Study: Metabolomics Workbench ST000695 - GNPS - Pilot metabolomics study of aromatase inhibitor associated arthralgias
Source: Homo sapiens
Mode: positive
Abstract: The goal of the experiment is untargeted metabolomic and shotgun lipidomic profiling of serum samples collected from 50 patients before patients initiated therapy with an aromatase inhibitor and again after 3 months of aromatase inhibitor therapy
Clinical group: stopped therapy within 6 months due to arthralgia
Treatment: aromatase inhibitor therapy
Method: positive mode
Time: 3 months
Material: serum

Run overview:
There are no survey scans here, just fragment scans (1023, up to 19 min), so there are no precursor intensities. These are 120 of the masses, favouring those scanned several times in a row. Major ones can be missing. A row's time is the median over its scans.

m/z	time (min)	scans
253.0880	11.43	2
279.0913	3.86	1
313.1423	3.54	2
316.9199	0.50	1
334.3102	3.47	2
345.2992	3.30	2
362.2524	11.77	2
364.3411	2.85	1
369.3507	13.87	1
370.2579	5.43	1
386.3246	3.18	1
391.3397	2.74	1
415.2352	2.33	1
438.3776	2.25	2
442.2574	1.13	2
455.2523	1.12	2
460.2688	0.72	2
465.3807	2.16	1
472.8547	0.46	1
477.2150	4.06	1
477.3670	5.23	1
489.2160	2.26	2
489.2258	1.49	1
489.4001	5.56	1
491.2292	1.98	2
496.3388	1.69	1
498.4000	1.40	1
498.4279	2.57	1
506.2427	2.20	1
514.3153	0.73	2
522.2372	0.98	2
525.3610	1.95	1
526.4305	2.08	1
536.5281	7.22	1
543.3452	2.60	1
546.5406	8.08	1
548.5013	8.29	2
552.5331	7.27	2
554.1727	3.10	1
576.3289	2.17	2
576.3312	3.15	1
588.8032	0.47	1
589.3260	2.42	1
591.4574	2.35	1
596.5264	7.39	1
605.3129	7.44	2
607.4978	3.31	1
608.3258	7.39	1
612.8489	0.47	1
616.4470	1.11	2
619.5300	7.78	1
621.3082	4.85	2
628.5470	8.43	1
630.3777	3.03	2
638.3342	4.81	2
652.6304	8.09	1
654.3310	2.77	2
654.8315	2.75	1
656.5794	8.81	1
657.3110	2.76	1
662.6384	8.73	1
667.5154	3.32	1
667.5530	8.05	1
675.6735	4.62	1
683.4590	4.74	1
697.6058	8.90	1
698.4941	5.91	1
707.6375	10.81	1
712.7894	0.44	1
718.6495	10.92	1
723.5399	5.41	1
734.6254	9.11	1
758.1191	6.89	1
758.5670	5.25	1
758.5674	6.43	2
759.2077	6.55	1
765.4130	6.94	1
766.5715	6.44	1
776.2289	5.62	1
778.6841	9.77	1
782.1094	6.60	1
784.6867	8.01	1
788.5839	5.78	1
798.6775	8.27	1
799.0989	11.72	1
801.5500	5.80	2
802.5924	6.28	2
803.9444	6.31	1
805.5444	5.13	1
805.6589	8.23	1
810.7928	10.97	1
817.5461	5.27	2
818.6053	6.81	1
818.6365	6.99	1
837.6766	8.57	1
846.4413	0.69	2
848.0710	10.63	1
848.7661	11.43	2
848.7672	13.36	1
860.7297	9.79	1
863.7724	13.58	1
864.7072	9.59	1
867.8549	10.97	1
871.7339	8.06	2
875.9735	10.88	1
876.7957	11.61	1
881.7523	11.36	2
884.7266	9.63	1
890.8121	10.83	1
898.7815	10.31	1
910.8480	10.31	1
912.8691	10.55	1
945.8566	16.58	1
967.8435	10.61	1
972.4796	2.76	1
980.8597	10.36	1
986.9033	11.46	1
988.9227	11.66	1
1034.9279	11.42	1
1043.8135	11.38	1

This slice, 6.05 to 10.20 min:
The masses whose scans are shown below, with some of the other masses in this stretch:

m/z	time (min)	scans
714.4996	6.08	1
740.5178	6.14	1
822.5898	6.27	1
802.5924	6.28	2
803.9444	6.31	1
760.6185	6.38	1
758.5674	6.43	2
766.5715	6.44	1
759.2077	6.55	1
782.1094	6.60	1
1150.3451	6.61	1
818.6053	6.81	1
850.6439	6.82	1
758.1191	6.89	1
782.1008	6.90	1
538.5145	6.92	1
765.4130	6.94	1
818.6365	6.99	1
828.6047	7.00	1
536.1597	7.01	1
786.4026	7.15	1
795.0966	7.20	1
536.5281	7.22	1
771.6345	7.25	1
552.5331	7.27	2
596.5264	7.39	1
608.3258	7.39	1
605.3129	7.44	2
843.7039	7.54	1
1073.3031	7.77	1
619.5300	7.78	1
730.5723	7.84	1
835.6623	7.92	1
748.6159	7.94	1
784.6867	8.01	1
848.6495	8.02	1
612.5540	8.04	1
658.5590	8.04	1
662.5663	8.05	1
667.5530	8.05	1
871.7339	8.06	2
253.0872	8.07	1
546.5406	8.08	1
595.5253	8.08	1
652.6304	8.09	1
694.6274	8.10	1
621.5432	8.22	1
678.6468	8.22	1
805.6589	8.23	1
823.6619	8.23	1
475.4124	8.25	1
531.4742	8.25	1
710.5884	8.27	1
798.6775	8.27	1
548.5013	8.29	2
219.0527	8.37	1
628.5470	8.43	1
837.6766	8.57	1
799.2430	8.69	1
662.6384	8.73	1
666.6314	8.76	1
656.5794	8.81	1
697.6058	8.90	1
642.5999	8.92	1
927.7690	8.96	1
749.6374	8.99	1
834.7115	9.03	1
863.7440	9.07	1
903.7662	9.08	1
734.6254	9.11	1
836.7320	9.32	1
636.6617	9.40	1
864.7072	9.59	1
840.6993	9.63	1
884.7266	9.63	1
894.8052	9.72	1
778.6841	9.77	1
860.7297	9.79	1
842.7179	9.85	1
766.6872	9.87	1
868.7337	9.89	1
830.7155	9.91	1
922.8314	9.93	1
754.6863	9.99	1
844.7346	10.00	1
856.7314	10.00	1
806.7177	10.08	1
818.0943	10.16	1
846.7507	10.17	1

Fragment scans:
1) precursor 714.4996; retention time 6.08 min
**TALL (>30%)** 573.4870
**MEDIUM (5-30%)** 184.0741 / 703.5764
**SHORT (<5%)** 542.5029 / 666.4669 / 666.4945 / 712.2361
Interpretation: Best ion formula, uncertain: C39H73NO8P+.
Annotated peaks:
m/z 184.0741 C5H15NO4P+
m/z 573.4870 C37H65O4+ (loss of C2H8NO4P)

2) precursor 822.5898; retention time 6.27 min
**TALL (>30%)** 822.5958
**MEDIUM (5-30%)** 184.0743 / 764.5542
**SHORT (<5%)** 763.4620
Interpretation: Best ion formula, uncertain: C47H83NO8P+. What was isolated is the M+2 isotope of that ion.

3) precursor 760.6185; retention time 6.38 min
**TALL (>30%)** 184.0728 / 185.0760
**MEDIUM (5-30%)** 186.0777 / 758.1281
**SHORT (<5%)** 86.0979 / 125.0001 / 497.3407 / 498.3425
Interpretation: A weak lead: SM 37:3;O2, C42H81N2O6P, [M+NH4]+. What was isolated is the M+2 isotope of that ion.

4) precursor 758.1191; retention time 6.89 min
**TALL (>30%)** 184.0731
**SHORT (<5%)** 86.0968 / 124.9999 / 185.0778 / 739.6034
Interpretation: Formula candidates: C24H33NNaO25+ 0.11. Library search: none.

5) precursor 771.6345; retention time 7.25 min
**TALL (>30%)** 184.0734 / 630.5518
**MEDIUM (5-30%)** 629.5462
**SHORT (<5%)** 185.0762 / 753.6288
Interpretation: A weak lead: SM 39:2;O2, C44H87N2O6P, [M+H]+.
Annotated peaks:
m/z 184.0734 C5H15NO4P+

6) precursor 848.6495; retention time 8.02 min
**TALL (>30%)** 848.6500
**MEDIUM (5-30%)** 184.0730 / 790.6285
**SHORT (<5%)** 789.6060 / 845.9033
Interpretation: Best ion formula, uncertain: C50H91NO7P+. This scan alone may not settle the call.

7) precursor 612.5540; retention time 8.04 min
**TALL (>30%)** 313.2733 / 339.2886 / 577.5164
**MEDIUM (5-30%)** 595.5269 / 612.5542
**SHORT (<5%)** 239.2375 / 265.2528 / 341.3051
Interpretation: The fragments point to diacylglycerol: DG 16:0_18:1, C37H70O5, [M+NH4]+.
Annotated peaks:
m/z 313.2733 C19H37O3+
m/z 339.2886 C21H39O3+
m/z 577.5164 C37H69O4+ (loss of H2O + NH3)
m/z 595.5269 C37H71O5+ (loss of NH3)
m/z 612.5542 C37H74NO5+ precursor

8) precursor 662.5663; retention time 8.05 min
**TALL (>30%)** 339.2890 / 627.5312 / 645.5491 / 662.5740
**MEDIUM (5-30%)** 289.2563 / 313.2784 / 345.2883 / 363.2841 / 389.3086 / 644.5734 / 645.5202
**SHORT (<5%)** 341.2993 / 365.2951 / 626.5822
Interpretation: Ion C41H76NO5+, likely [M+NH4]+ of C41H72O5; structure open. Class: Glycerolipids. This scan alone may not settle the call.
Annotated peaks:
m/z 339.2890 C21H39O3+
m/z 627.5312 C41H71O4+ (loss of H2O + NH3)
m/z 662.5740 C41H76NO5+ precursor

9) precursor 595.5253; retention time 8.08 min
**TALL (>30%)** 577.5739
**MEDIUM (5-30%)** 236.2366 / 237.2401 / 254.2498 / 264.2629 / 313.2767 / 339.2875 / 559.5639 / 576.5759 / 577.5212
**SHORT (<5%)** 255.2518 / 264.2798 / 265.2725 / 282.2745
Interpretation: Appears at about the same time as scan 7, and the two masses fit one molecule, C37H70O5, as [M+NH4]+ there and [M+H]+ here. That would make the ion C37H71O5+.

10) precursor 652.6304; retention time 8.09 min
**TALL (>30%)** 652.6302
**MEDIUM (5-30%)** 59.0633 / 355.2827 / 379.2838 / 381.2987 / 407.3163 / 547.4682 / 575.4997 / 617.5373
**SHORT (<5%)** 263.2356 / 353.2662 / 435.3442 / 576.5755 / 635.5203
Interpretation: Reads as inorganic or metal-containing ion. This scan alone may not settle the call.

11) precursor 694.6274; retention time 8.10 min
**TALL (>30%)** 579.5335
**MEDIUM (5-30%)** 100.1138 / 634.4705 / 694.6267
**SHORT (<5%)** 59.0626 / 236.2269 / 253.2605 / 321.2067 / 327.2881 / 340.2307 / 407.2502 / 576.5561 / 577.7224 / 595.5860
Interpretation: Formula candidates: C43H84NO5+ 0.15. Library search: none.

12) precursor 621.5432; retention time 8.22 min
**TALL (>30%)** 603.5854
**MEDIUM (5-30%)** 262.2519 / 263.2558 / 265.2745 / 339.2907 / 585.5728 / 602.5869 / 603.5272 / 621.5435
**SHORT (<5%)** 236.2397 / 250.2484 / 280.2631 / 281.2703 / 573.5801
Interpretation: Best ion formula, uncertain: C39H73O5+. Much of the strong signal is not assigned to this ion.

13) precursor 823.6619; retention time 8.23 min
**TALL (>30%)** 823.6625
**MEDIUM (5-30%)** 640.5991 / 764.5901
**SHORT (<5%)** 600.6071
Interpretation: Likely the lipid SM 41:1;O2 (C46H93N2O6P, [M+Na]+).
Annotated peaks:
m/z 640.5991 C41H79NNaO2+ (loss of C5H14NO4P)
m/z 764.5901 C43H84NNaO6P+ (loss of C3H9N)
m/z 823.6625 C46H93N2NaO6P+ precursor

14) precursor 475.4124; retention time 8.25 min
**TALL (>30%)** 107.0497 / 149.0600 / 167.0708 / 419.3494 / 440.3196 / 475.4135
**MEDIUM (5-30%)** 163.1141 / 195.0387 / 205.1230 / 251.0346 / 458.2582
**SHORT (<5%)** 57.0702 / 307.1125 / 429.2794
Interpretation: Ion C31H55O3+, likely [M+H]+ of C31H54O3; structure open. Class: Fatty Acyls. This scan alone may not settle the call.
Annotated peaks:
m/z 107.0497 C7H7O+
m/z 149.0600 C9H9O2+
m/z 167.0708 C9H11O3+
m/z 205.1230 C13H17O2+
m/z 475.4135 C31H55O3+ precursor
Structure candidates for C31H54O3 [M+H]+, most likely first:
octadecyl 3-(3-tert-butyl-4-hydroxyphenyl)propanoate, CCCCCCCCCCCCCCCCCCOC(=O)CCc1ccc(O)c(C(C)(C)C)c1: 0.17
tetradecyl 3-(3,5-ditert-butyl-4-hydroxyphenyl)propanoate, CCCCCCCCCCCCCCOC(=O)CCc1cc(C(C)(C)C)c(O)c(C(C)(C)C)c1: 0.04
octadecyl 3-(3-butan-2-yl-4-hydroxyphenyl)propanoate, CCCCCCCCCCCCCCCCCCOC(=O)CCc1ccc(O)c(C(C)CC)c1: 0.03
something else: 0.76

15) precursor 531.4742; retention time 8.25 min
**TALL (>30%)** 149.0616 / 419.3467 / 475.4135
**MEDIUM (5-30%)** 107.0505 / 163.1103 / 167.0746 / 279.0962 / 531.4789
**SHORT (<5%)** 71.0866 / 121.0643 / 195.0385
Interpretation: Composition C35H63O3+; not identified further. This ion alone may not settle the call.

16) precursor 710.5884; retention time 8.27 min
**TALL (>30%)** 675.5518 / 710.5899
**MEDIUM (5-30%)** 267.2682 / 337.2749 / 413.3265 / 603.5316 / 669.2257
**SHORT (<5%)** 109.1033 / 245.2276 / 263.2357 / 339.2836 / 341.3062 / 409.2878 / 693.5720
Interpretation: Composition C42H80NO7+; not identified further.

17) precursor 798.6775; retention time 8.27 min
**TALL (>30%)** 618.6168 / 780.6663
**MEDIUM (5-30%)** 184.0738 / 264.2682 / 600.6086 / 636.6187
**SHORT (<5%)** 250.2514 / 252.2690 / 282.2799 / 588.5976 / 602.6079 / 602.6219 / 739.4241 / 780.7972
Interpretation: Composition C47H92NO8+; not identified further.

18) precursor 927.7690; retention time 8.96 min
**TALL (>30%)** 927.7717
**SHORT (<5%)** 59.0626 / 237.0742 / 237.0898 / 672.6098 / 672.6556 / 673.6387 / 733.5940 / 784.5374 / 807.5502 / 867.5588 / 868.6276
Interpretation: Best ion formula, uncertain: C57H103N2O7+. This ion alone may not settle the call.

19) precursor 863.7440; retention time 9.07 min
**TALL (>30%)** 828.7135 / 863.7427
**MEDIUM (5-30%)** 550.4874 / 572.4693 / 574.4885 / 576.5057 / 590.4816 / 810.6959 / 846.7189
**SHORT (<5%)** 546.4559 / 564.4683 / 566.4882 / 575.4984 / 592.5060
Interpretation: Best ion formula, uncertain: C53H100NO7+. What was isolated is the M+1 isotope of that ion.

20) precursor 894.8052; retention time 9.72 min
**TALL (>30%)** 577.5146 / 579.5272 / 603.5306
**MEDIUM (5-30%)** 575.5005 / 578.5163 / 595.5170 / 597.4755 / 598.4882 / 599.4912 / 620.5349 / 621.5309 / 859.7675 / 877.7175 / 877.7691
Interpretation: Best ion formula, uncertain: C55H108NO7+.

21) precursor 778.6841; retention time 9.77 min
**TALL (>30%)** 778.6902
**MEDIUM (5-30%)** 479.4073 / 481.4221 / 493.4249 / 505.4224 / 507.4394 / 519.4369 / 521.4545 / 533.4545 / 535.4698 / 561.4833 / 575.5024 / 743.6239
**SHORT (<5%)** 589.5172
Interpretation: [M+NH4]+ of TG 45:2, C48H88O6 (rule-based lipid annotation).
Annotated peaks:
m/z 479.4073 C30H55O4+
m/z 493.4249 C31H57O4+
m/z 505.4224 C32H57O4+
m/z 507.4394 C32H59O4+
m/z 521.4545 C33H61O4+
m/z 533.4545 C34H61O4+
m/z 535.4698 C34H63O4+
m/z 575.5024 C37H67O4+
m/z 589.5172 C38H69O4+ (loss of C10H23NO2)
m/z 778.6902 C48H92NO6+ precursor

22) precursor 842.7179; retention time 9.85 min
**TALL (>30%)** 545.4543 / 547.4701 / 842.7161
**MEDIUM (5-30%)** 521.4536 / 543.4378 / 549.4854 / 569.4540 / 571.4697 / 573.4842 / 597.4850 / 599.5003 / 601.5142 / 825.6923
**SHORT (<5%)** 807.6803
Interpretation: Level 3: TG 50:5 | C53H92O6 | [M+NH4]+. Sum composition; the individual chains are not resolved.
Annotated peaks:
m/z 521.4536 C33H61O4+
m/z 543.4378 C35H59O4+
m/z 545.4543 C35H61O4+
m/z 547.4701 C35H63O4+
m/z 549.4854 C35H65O4+
m/z 569.4540 C37H61O4+
m/z 571.4697 C37H63O4+
m/z 597.4850 C39H65O4+
m/z 599.5003 C39H67O4+
m/z 825.6923 C53H93O6+ (loss of NH3)
m/z 842.7161 C53H96NO6+ precursor

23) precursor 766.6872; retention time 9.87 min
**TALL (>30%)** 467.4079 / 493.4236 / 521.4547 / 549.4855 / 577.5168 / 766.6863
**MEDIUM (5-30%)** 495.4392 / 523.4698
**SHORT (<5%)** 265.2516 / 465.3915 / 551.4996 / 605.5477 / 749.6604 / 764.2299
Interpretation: Level 3: TG 44:1 | C47H88O6 | [M+NH4]+.
Annotated peaks:
m/z 465.3915 C29H53O4+
m/z 467.4079 C29H55O4+
m/z 493.4236 C31H57O4+
m/z 495.4392 C31H59O4+
m/z 521.4547 C33H61O4+
m/z 523.4698 C33H63O4+
m/z 549.4855 C35H65O4+
m/z 577.5168 C37H69O4+ (loss of C10H23NO2)
m/z 766.6863 C47H92NO6+ precursor

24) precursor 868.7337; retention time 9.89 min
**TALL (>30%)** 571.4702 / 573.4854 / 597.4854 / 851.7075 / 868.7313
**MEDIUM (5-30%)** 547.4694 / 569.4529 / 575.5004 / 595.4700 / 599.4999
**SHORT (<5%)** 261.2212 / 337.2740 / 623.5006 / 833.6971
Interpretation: triacylglycerol; TG 52:6; C55H94O6; [M+NH4]+.
Annotated peaks:
m/z 261.2212 C18H29O+
m/z 337.2740 C21H37O3+
m/z 547.4694 C35H63O4+
m/z 571.4702 C37H63O4+
m/z 573.4854 C37H65O4+
m/z 575.5004 C37H67O4+
m/z 595.4700 C39H63O4+
m/z 597.4854 C39H65O4+
m/z 623.5006 C41H67O4+
m/z 868.7313 C55H98NO6+ precursor

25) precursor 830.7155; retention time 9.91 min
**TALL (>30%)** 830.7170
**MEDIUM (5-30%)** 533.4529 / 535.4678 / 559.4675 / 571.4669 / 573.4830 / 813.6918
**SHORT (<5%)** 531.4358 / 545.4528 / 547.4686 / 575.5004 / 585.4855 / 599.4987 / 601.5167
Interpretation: [M+NH4]+ of TG 49:4, C52H92O6 (rule-based lipid annotation). Sum composition; the individual chains are not resolved.
Annotated peaks:
m/z 575.5004 C37H67O4+
m/z 585.4855 C38H65O4+
m/z 601.5167 C39H69O4+
m/z 830.7170 C52H96NO6+ precursor

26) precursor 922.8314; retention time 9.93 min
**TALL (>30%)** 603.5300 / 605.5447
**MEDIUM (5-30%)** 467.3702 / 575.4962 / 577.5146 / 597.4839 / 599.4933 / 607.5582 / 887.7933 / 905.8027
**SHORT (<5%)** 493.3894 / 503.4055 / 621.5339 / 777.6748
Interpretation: Composition C57H112NO7+; not identified further.

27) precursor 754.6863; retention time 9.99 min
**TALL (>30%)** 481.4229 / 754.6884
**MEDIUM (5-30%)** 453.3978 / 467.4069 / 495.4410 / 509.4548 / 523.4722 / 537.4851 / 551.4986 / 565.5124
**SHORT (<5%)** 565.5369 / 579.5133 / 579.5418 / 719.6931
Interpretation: triacylglycerol; TG 43:0; C46H88O6; [M+NH4]+. Only the total of carbons and double bonds is known.
Annotated peaks:
m/z 481.4229 C30H57O4+
m/z 495.4410 C31H59O4+
m/z 509.4548 C32H61O4+
m/z 523.4722 C33H63O4+
m/z 537.4851 C34H65O4+
m/z 754.6884 C46H92NO6+ precursor

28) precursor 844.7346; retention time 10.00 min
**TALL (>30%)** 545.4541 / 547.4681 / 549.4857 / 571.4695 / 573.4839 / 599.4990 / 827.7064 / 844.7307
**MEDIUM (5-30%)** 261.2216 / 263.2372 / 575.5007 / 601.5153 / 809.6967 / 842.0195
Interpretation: Level 3: TG 50:4 | C53H94O6 | [M+NH4]+.
Annotated peaks:
m/z 261.2216 C18H29O+
m/z 263.2372 C18H31O+
m/z 545.4541 C35H61O4+
m/z 549.4857 C35H65O4+
m/z 571.4695 C37H63O4+
m/z 575.5007 C37H67O4+
m/z 844.7307 C53H98NO6+ precursor

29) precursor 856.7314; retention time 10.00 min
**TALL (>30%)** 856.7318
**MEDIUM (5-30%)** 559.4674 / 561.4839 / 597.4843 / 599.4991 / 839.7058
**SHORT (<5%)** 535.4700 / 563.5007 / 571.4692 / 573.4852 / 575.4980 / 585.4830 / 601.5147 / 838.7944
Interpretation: Level 3: TG 51:5 | C54H94O6 | [M+NH4]+. Sum composition; the individual chains are not resolved.
Annotated peaks:
m/z 535.4700 C34H63O4+
m/z 563.5007 C36H67O4+
m/z 571.4692 C37H63O4+
m/z 573.4852 C37H65O4+
m/z 856.7318 C54H98NO6+ precursor

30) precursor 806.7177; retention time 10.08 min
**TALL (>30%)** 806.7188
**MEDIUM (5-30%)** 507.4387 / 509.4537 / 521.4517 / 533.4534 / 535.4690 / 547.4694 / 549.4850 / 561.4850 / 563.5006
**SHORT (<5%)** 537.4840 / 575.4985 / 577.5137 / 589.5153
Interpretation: [M+NH4]+ of TG 47:2, C50H92O6 (rule-based lipid annotation). Sum composition; the individual chains are not resolved.
Annotated peaks:
m/z 507.4387 C32H59O4+
m/z 509.4537 C32H61O4+
m/z 547.4694 C35H63O4+
m/z 549.4850 C35H65O4+
m/z 561.4850 C36H65O4+
m/z 563.5006 C36H67O4+
m/z 806.7188 C50H96NO6+ precursor

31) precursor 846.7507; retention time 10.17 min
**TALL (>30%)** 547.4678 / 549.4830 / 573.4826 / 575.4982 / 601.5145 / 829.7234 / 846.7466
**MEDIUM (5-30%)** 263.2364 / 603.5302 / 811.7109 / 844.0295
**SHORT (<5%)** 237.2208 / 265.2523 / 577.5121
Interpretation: triacylglycerol; TG 50:3; C53H96O6; [M+NH4]+.
Annotated peaks:
m/z 263.2364 C18H31O+
m/z 829.7234 C53H97O6+ (loss of NH3)
m/z 846.7466 C53H100NO6+ precursor

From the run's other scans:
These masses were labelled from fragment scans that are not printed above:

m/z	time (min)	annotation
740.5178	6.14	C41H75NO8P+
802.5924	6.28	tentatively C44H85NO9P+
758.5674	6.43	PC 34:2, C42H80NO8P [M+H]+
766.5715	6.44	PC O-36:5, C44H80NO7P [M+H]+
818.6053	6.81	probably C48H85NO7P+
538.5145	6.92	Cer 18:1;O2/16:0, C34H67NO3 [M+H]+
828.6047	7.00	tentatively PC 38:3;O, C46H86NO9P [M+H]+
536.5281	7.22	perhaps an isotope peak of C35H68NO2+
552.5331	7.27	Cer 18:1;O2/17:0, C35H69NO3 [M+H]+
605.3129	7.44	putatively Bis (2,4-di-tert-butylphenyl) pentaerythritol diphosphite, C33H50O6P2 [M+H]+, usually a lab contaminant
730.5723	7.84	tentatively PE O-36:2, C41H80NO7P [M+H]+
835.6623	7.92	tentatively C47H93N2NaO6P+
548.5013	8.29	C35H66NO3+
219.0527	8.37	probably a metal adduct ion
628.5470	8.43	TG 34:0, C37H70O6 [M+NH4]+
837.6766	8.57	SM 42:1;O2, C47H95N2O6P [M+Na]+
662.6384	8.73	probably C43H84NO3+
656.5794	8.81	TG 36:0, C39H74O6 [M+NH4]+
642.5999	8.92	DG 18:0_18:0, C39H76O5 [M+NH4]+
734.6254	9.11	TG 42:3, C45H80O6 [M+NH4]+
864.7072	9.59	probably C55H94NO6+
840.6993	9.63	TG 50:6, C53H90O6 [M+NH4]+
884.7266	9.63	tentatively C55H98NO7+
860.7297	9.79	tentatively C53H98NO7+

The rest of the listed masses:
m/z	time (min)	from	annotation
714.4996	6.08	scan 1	tentatively C39H73NO8P+
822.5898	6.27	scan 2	perhaps an isotope peak of C47H83NO8P+
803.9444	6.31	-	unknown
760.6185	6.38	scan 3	perhaps an isotope peak of C42H85N3O6P+
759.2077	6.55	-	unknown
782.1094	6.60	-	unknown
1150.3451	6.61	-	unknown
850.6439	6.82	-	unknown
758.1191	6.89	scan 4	unknown
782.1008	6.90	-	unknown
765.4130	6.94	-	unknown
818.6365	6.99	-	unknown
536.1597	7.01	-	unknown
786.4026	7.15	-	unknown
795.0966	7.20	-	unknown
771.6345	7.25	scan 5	tentatively SM 39:2;O2, C44H87N2O6P [M+H]+
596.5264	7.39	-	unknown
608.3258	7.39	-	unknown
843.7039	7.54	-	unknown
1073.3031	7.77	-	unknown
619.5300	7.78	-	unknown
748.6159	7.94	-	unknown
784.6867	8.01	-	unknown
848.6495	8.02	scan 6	tentatively C50H91NO7P+
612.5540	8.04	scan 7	DG 16:0_18:1, C37H70O5 [M+NH4]+
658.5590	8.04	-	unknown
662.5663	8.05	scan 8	probably C41H72O5 [M+NH4]+
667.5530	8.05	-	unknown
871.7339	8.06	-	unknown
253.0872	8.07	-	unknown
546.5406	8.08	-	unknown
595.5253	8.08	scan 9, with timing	probably [M+H]+ of the molecule that gives 612.5540 (DG 16:0_18:1)
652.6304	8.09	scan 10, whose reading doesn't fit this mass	unknown
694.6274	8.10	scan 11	unknown
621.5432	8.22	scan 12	tentatively C39H73O5+ (the spectrum may be mixed)
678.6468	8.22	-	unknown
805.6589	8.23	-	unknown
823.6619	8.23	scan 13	likely SM 41:1;O2, C46H93N2O6P [M+Na]+
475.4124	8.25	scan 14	probably C31H54O3 [M+H]+
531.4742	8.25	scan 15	probably C35H63O3+
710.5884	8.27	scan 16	probably C42H80NO7+
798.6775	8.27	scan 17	probably C47H92NO8+
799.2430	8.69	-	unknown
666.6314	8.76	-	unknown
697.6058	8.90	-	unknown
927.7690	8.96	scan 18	tentatively C57H103N2O7+
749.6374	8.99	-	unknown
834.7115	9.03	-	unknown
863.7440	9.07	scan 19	perhaps an isotope peak of C53H100NO7+
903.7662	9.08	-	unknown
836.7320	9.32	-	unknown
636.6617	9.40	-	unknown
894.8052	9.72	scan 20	tentatively C55H108NO7+
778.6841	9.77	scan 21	TG 45:2, C48H88O6 [M+NH4]+
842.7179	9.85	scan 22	TG 50:5, C53H92O6 [M+NH4]+
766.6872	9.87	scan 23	TG 44:1, C47H88O6 [M+NH4]+
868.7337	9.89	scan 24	TG 52:6, C55H94O6 [M+NH4]+
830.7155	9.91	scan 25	TG 49:4, C52H92O6 [M+NH4]+
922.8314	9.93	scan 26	probably C57H112NO7+
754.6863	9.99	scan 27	TG 43:0, C46H88O6 [M+NH4]+
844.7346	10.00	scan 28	TG 50:4, C53H94O6 [M+NH4]+
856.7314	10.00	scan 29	TG 51:5, C54H94O6 [M+NH4]+
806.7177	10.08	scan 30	TG 47:2, C50H92O6 [M+NH4]+
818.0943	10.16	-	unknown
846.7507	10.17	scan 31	TG 50:3, C53H96O6 [M+NH4]+

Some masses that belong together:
- At 8.04 min, 2 masses probably come from one molecule, DG 16:0_18:1 (C37H70O5): 612.5540 [M+NH4]+ and 595.5253 [M+H]+.